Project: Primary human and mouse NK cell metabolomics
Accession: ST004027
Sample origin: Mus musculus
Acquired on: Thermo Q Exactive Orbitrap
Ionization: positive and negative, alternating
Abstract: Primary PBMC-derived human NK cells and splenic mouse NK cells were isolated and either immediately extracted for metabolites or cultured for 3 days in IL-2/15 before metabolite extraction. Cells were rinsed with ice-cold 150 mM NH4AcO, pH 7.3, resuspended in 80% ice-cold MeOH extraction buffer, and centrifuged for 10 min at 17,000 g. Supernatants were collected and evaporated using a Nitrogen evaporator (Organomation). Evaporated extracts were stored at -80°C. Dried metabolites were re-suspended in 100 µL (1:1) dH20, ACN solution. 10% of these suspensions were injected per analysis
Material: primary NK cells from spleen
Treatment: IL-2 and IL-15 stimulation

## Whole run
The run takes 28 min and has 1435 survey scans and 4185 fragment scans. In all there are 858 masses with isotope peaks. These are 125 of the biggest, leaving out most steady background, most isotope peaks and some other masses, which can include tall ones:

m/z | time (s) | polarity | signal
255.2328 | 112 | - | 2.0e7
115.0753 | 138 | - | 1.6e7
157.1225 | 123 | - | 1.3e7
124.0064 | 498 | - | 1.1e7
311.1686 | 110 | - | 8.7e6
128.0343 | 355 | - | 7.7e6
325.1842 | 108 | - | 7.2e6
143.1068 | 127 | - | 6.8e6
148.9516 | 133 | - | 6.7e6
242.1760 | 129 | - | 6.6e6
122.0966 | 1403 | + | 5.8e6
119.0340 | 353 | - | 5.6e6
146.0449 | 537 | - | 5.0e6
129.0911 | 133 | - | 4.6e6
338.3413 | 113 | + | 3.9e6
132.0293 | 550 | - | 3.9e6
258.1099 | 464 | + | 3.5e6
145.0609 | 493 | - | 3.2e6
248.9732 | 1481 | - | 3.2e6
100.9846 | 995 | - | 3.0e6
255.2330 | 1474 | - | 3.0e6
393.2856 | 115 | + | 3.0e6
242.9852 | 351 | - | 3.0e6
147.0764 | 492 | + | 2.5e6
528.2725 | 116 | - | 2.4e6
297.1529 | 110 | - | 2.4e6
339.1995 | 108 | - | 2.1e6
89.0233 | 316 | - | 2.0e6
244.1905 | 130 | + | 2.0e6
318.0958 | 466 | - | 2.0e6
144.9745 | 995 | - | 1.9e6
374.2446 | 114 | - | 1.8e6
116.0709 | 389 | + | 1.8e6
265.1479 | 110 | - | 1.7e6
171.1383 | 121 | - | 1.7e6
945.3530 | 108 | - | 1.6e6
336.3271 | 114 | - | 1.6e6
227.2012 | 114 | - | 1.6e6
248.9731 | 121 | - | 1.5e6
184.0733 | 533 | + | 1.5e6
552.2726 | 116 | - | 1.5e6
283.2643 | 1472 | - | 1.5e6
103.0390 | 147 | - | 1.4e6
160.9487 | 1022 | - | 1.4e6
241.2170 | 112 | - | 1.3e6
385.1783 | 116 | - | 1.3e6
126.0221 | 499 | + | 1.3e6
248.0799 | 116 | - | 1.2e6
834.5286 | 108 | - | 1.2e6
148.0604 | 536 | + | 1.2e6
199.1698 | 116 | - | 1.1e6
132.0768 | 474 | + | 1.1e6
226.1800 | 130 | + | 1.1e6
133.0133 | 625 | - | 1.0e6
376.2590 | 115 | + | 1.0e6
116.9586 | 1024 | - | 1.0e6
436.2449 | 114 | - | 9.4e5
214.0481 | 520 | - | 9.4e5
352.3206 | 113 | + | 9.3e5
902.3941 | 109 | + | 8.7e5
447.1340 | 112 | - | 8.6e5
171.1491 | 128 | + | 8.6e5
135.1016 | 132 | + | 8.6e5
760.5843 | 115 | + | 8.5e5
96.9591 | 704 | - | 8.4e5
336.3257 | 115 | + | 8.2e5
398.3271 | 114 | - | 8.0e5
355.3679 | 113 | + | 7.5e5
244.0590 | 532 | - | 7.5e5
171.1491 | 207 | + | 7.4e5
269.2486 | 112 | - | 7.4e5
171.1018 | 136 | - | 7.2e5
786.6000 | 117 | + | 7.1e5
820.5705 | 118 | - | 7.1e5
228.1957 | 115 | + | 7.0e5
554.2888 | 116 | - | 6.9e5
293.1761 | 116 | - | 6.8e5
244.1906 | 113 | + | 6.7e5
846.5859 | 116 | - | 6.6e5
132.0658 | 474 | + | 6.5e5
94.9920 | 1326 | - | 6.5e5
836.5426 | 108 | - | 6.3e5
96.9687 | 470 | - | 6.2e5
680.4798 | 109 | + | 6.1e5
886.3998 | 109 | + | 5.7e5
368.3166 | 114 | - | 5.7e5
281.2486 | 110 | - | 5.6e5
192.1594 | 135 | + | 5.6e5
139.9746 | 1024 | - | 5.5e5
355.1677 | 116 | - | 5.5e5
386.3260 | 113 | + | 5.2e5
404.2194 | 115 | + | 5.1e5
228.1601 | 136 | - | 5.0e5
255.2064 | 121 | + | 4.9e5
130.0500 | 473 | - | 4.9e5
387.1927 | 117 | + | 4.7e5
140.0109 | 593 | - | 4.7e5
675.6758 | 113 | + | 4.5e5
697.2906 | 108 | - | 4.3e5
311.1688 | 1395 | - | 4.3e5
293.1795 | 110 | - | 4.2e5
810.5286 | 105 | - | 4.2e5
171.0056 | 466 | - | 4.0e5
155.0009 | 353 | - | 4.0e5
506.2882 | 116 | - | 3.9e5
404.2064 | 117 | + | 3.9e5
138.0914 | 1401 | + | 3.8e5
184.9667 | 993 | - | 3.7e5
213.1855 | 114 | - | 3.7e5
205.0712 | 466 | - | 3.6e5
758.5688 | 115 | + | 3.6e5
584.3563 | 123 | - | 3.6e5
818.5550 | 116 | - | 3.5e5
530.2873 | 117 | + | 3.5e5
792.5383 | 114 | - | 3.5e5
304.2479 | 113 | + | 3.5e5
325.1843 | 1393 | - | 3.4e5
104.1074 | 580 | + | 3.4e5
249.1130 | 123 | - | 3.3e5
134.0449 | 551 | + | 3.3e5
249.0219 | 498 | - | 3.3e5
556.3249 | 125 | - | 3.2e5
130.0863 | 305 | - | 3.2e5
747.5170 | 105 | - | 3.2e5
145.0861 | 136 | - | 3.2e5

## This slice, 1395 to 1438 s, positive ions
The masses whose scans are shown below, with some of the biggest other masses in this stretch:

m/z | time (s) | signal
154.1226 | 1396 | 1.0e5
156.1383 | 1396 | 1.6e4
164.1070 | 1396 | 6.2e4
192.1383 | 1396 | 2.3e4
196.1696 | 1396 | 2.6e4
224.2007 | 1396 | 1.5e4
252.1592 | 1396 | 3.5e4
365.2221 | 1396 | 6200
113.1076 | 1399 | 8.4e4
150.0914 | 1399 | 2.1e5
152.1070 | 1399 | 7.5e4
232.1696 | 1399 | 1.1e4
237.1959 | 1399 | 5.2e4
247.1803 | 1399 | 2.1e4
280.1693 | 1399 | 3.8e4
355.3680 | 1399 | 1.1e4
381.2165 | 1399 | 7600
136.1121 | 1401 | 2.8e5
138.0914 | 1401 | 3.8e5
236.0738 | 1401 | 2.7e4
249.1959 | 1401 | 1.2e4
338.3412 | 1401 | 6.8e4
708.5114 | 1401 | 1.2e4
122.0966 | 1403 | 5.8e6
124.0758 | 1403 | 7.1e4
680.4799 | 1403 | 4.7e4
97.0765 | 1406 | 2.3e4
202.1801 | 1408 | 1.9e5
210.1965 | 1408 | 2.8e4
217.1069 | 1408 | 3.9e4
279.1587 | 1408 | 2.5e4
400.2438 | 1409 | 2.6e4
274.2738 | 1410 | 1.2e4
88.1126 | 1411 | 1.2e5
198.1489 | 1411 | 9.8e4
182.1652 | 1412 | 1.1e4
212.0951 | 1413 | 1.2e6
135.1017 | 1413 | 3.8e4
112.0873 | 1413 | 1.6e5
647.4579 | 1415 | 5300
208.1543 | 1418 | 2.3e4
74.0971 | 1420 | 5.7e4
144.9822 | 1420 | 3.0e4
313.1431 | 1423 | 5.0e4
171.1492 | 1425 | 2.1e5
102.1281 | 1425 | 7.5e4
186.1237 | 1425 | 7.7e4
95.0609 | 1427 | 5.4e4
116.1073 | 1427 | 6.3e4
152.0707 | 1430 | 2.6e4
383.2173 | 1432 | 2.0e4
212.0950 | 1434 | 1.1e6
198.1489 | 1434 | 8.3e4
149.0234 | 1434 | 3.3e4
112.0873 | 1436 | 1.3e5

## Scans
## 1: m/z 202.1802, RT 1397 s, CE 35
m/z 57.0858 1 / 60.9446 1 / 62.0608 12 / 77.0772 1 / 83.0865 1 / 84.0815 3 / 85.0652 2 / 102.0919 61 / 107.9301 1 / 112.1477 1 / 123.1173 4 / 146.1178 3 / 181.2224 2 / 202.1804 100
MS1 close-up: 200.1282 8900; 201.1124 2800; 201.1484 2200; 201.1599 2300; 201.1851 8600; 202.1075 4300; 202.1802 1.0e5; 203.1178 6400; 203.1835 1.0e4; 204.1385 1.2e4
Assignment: Assigned ions: 102.0919 C5H12NO+, 62.0608 C2H8NO+. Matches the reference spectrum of 4-Hydroxy-1-(2-hydroxyethyl)-2,2,6,6-tetramethylpiperidine. Formula C11H23NO2, ion [M+H]+, structure C1C(O)CC(C)(C)N(CCO)C1(C)C.

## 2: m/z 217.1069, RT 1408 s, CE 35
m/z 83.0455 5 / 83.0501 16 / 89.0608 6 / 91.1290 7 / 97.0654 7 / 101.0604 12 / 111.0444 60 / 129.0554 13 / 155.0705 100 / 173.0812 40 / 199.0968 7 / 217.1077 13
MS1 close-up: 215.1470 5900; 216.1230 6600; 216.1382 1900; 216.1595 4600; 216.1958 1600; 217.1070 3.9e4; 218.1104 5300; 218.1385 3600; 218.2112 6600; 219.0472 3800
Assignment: [M+H]+ of C10H16O5; a weak lead is Lactone G (AA-DEG), O=C1CCCCC(=O)OCCOCCO1 or something close to it. Confidence 0.61.
Ranked candidates for C10H16O5 [M+H]+:
  Lactone G (AA-DEG), O=C1CCCCC(=O)OCCOCCO1: 0.30
  none of these: 0.70

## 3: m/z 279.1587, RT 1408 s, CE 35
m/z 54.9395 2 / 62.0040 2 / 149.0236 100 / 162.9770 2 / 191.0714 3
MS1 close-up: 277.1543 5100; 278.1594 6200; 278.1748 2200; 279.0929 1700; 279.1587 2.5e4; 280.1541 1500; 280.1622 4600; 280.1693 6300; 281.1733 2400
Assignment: Ion formula C16H23O4+; adduct and structure open. Confidence 0.92. Likely class: Benzene and substituted derivatives.

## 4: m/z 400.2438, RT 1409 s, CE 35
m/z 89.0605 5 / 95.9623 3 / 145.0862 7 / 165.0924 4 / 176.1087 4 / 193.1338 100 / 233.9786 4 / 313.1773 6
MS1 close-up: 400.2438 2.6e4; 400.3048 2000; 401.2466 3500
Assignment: Tentative formulas, best first: C19H34N3O6+, score 0.32; C17H39NO7P+, score 0.10.

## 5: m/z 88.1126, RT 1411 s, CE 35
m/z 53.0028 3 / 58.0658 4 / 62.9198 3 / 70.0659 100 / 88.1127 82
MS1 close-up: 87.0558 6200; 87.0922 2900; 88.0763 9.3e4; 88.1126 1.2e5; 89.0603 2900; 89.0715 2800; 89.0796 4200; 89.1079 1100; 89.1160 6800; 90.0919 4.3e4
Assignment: Ion formula C5H14N+; adduct and structure open.

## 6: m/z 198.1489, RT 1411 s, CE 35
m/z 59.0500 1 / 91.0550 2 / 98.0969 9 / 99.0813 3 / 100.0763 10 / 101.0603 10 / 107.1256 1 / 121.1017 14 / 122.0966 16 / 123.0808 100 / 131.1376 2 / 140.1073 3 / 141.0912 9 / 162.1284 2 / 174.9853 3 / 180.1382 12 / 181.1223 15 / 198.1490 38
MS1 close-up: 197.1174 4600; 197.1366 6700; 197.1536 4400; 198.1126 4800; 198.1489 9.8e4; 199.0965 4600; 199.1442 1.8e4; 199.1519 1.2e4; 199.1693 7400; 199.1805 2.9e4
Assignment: Ion formula C11H20NO2+; adduct and structure open. Confidence 1.00.

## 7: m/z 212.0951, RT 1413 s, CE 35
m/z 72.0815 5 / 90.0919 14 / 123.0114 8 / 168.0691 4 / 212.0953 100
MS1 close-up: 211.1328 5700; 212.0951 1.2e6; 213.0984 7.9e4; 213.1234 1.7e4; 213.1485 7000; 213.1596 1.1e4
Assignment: Ion formula C7H18NO4S+; adduct and structure open. Confidence 1.00. Likely class: Organic sulfonic acids and derivatives.

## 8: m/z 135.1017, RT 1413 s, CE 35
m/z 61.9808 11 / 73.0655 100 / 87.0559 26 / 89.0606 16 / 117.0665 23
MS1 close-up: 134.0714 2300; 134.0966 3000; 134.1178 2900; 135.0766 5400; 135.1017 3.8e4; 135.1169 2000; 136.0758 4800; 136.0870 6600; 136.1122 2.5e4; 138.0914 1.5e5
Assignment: Likely formula C6H14O3 ([M+H]+, ion C6H15O3+). Confidence 0.93. Likely class: Organooxygen compounds.
Ranked candidates for C6H14O3 [M+H]+:
  2-(2-Ethoxyethoxy)ethanol, CCOCCOCCO: 0.49
  none of these: 0.51

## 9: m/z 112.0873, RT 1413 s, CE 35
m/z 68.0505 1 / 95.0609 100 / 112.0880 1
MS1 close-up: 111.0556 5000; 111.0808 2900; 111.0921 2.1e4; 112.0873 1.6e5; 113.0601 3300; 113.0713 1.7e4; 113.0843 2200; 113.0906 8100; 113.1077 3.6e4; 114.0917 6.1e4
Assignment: Histamine, NCCc1c[nH]cn1 or a close isomer (C5H9N3, [M+H]+). Confidence 0.93. Likely class: Organonitrogen compounds.
Ranked candidates for C5H9N3 [M+H]+:
  Histamine, NCCc1c[nH]cn1: 0.48
  none of these: 0.52

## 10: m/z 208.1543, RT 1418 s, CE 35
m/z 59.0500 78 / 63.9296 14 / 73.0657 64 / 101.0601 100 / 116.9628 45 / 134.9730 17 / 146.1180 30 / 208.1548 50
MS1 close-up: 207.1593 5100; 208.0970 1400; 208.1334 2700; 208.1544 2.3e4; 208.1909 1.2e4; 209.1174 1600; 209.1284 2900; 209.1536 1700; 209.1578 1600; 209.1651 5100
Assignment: Fragments: 101.0601 C5H9O2+, 73.0657 C4H9O+, 59.0500 C3H7O+. Best ion formula, uncertain: C9H22NO4+. Confidence 0.65.

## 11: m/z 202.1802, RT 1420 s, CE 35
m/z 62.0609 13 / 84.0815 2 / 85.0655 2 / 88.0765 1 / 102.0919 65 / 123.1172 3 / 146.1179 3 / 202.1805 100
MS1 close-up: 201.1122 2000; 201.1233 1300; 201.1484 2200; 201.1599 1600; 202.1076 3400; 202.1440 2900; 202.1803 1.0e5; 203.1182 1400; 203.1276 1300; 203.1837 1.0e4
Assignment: Likely 4-Hydroxy-1-(2-hydroxyethyl)-2,2,6,6-tetramethylpiperidine, CC1(C)CC(O)CC(C)(C)N1CCO (C11H23NO2, [M+H]+). Confidence 0.78. Likely class: Piperidines.
Ranked candidates for C11H23NO2 [M+H]+:
  4-Hydroxy-1-(2-hydroxyethyl)-2,2,6,6-tetramethylpiperidine, CC1(C)CC(O)CC(C)(C)N1CCO: 0.78
  1-(2-hydroxyethyl)-2,2,5,6-tetramethylpiperidin-4-ol, CC1C(O)CC(C)(C)N(CCO)C1C: 0.04
  1-(2-hydroxyethyl)-2,2,5,5-tetramethylpiperidin-4-ol, CC1(C)CN(CCO)C(C)(C)CC1O: 0.04
  none of these: 0.14

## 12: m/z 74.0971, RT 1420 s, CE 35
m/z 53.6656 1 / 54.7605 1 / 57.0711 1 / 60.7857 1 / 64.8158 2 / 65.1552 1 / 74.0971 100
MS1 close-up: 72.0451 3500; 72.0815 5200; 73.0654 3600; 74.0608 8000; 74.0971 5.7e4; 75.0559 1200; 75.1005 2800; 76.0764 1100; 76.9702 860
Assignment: Ion formula C4H12N+; adduct and structure open. May be an in-source fragment.

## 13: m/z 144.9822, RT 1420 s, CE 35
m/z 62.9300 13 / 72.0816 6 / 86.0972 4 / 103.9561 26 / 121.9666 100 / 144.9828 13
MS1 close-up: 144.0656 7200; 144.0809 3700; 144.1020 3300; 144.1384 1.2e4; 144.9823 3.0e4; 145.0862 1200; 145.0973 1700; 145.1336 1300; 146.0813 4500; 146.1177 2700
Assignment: Reads as inorganic or metal-containing ion. Confidence 0.80.

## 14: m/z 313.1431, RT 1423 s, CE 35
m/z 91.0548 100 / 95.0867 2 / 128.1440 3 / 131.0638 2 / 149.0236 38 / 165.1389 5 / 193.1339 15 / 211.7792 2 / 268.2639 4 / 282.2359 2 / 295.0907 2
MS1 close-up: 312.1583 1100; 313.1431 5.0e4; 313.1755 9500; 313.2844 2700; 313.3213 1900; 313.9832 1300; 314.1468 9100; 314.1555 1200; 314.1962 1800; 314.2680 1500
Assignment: Fragment formulas: 149.0236 C8H5O3+, 91.0548 C7H7+. Likely Benzyl butyl phthalate, CCCCOC(=O)c1ccccc1C(=O)OCc1ccccc1 or a close isomer (C19H20O4, [M+H]+). Confidence 0.85. Likely class: Benzene and substituted derivatives.

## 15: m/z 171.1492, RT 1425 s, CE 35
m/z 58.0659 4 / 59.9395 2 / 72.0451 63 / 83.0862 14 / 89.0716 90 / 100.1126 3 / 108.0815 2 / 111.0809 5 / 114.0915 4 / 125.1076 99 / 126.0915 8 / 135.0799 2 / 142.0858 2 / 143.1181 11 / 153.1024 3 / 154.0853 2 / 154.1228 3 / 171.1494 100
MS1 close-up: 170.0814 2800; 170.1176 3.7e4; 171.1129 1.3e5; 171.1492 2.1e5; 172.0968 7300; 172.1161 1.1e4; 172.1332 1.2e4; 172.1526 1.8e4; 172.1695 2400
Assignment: Likely formula C9H18N2O ([M+H]+, ion C9H19N2O+). Confidence 0.86.

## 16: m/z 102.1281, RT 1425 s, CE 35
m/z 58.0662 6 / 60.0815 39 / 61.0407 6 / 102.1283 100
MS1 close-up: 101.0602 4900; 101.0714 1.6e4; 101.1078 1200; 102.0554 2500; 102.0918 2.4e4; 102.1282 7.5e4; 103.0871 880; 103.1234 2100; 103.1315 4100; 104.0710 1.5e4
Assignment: Ion formula C6H16N+; adduct and structure open. Confidence 1.00. Likely class: Organonitrogen compounds.

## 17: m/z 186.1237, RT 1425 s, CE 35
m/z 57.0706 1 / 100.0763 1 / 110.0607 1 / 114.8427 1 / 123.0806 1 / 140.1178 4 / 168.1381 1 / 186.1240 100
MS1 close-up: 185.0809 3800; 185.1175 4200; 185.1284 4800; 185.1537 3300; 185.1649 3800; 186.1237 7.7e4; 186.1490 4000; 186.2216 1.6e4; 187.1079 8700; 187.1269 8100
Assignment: Peaks explained: 140.1178 C7H14N3+, 110.0607 C6H8NO+, 100.0763 C5H10NO+, 57.0706 C4H9+. Best ion formula, uncertain: C8H16N3O2+. Confidence 0.54.

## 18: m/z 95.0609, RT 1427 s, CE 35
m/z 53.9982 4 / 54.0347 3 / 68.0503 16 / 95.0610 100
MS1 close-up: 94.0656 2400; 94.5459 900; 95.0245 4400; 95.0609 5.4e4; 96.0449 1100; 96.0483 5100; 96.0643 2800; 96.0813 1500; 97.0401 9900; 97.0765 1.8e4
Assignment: Likely formula C5H6N2 ([M+H]+, ion C5H7N2+). Confidence 0.90.
Ranked candidates for C5H6N2 [M+H]+:
  2-methylpyrazine, Cc1cnccn1: 0.31
  none of these: 0.69

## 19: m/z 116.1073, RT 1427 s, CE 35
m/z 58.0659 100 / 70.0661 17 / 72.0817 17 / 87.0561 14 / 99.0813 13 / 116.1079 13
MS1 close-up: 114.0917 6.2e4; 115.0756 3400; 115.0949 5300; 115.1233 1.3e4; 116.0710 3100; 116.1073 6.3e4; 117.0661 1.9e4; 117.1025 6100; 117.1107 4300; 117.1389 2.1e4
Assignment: Ion formula C6H14NO+; adduct and structure open. Confidence 0.99.

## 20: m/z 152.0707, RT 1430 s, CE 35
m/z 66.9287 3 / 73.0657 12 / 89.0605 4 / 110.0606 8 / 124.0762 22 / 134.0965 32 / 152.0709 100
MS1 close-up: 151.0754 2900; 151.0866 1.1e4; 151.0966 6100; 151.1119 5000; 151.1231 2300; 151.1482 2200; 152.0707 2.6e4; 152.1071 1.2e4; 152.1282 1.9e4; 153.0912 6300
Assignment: Ion formula C8H10NO2+; adduct and structure open. The spectrum may be mixed.

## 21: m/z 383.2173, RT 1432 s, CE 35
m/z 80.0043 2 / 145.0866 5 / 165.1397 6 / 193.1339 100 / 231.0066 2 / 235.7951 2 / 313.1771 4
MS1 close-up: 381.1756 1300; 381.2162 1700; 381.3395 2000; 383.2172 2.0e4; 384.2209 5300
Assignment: Tentative formulas, best first: C19H31N2O6+, score 0.27; C17H36O7P+, score 0.16.

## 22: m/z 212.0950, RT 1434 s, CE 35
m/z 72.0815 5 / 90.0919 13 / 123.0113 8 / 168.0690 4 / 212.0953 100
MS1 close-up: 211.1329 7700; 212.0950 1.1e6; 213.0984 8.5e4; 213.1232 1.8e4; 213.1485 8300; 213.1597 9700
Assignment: Ion formula C7H18NO4S+; adduct and structure open. Confidence 1.00. Likely class: Organic sulfonic acids and derivatives.

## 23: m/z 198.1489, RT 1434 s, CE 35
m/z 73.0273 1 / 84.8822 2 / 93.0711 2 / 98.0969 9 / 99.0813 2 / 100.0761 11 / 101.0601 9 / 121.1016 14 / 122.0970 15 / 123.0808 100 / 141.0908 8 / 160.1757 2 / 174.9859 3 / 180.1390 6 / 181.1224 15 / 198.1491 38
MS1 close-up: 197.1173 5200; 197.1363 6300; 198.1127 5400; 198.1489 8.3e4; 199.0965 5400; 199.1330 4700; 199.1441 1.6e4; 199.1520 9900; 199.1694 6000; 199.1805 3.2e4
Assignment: Ion formula C11H20NO2+; adduct and structure open. Confidence 1.00.

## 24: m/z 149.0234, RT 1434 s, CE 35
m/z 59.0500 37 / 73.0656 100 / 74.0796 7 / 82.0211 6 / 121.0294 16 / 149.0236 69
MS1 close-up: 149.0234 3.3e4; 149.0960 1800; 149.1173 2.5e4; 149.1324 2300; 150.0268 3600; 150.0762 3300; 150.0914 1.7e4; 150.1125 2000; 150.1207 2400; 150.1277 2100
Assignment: Best ion formula, uncertain: C8H5O3+. Some main peaks are unassigned, so the spectrum may be mixed. The spectrum may be mixed.

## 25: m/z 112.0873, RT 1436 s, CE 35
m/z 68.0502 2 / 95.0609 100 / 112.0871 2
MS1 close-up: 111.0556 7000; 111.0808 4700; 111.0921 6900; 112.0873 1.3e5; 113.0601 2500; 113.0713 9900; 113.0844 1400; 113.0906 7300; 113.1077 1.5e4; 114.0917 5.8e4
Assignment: Histamine, NCCc1c[nH]cn1 or a close isomer (C5H9N3, [M+H]+). Confidence 0.93. Likely class: Organonitrogen compounds.
Ranked candidates for C5H9N3 [M+H]+:
  Histamine, NCCc1c[nH]cn1: 0.48
  none of these: 0.52

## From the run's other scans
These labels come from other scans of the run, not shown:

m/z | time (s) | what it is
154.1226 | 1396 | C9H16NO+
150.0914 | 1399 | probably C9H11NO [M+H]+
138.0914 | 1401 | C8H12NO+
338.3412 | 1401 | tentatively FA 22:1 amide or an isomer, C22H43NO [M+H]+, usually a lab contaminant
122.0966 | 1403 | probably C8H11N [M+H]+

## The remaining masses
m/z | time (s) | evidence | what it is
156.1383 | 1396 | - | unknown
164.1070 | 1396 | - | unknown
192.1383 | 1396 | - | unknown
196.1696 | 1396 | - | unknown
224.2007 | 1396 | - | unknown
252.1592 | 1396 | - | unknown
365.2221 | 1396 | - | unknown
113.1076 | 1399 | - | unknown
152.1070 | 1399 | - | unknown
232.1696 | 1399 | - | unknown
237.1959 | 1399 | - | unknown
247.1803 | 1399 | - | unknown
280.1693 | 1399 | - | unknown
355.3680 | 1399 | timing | probably [M+NH4]+ of the molecule that gives 338.3412 (tentatively FA 22:1 amide or an isomer), usually a lab contaminant
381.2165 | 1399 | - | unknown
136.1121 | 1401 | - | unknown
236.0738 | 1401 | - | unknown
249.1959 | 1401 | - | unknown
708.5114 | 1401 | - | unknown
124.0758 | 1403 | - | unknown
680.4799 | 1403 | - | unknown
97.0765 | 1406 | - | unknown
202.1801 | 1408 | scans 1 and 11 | putatively 4-Hydroxy-1-(2-hydroxyethyl)-2,2,6,6-tetramethylpiperidine, C11H23NO2 [M+H]+, usually a lab contaminant
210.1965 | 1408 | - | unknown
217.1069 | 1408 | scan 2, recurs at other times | tentatively Lactone G (AA-DEG) or an isomer, C10H16O5 [M+H]+, usually a lab contaminant (perhaps background, or a peak's tail)
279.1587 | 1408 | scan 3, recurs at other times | C16H23O4+ (perhaps background, or a peak's tail)
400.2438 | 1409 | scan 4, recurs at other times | unknown (perhaps background, or a peak's tail)
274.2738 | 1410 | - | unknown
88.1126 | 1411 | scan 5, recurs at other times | probably C5H14N+ (perhaps background, or a peak's tail)
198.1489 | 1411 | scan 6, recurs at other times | C11H20NO2+ (perhaps background, or a peak's tail)
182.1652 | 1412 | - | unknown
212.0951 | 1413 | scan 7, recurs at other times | C7H18NO4S+ (perhaps background, or a peak's tail)
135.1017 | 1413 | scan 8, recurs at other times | probably C6H14O3 [M+H]+ (perhaps background, or a peak's tail)
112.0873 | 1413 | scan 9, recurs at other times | Histamine or an isomer, C5H9N3 [M+H]+ (perhaps background, or a peak's tail)
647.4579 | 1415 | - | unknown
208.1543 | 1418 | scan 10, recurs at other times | tentatively C9H22NO4+ (perhaps background, or a peak's tail)
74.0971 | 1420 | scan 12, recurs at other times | probably C4H12N+ (perhaps background, or a peak's tail)
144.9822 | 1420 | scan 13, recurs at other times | probably an inorganic or metal-containing ion (perhaps background, or a peak's tail)
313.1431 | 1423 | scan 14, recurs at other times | likely Benzyl butyl phthalate or an isomer, C19H20O4 [M+H]+, usually a lab contaminant (perhaps background, or a peak's tail)
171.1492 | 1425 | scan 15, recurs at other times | probably C9H18N2O [M+H]+ (perhaps background, or a peak's tail)
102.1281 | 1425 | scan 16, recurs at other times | C6H16N+ (perhaps background, or a peak's tail)
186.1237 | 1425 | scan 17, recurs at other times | tentatively C8H16N3O2+ (perhaps background, or a peak's tail)
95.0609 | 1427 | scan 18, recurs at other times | probably C5H6N2 [M+H]+ (perhaps background, or a peak's tail)
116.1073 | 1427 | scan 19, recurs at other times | C6H14NO+ (perhaps background, or a peak's tail)
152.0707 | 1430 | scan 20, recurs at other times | probably C8H10NO2+ (the spectrum may be mixed) (perhaps background, or a peak's tail)
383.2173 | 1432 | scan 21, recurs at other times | unknown (perhaps background, or a peak's tail)
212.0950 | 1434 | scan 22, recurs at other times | C7H18NO4S+ (perhaps background, or a peak's tail)
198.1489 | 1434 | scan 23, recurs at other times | C11H20NO2+ (perhaps background, or a peak's tail)
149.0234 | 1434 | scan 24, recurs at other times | tentatively C8H5O3+ (the spectrum may be mixed) (perhaps background, or a peak's tail)
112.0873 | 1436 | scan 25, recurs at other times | Histamine or an isomer, C5H9N3 [M+H]+ (perhaps background, or a peak's tail)

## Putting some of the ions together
- At 1401 s, 2 masses probably come from one molecule, tentatively FA 22:1 amide or an isomer (C22H43NO), usually a lab contaminant: 338.3412 [M+H]+ and 355.3680 [M+NH4]+.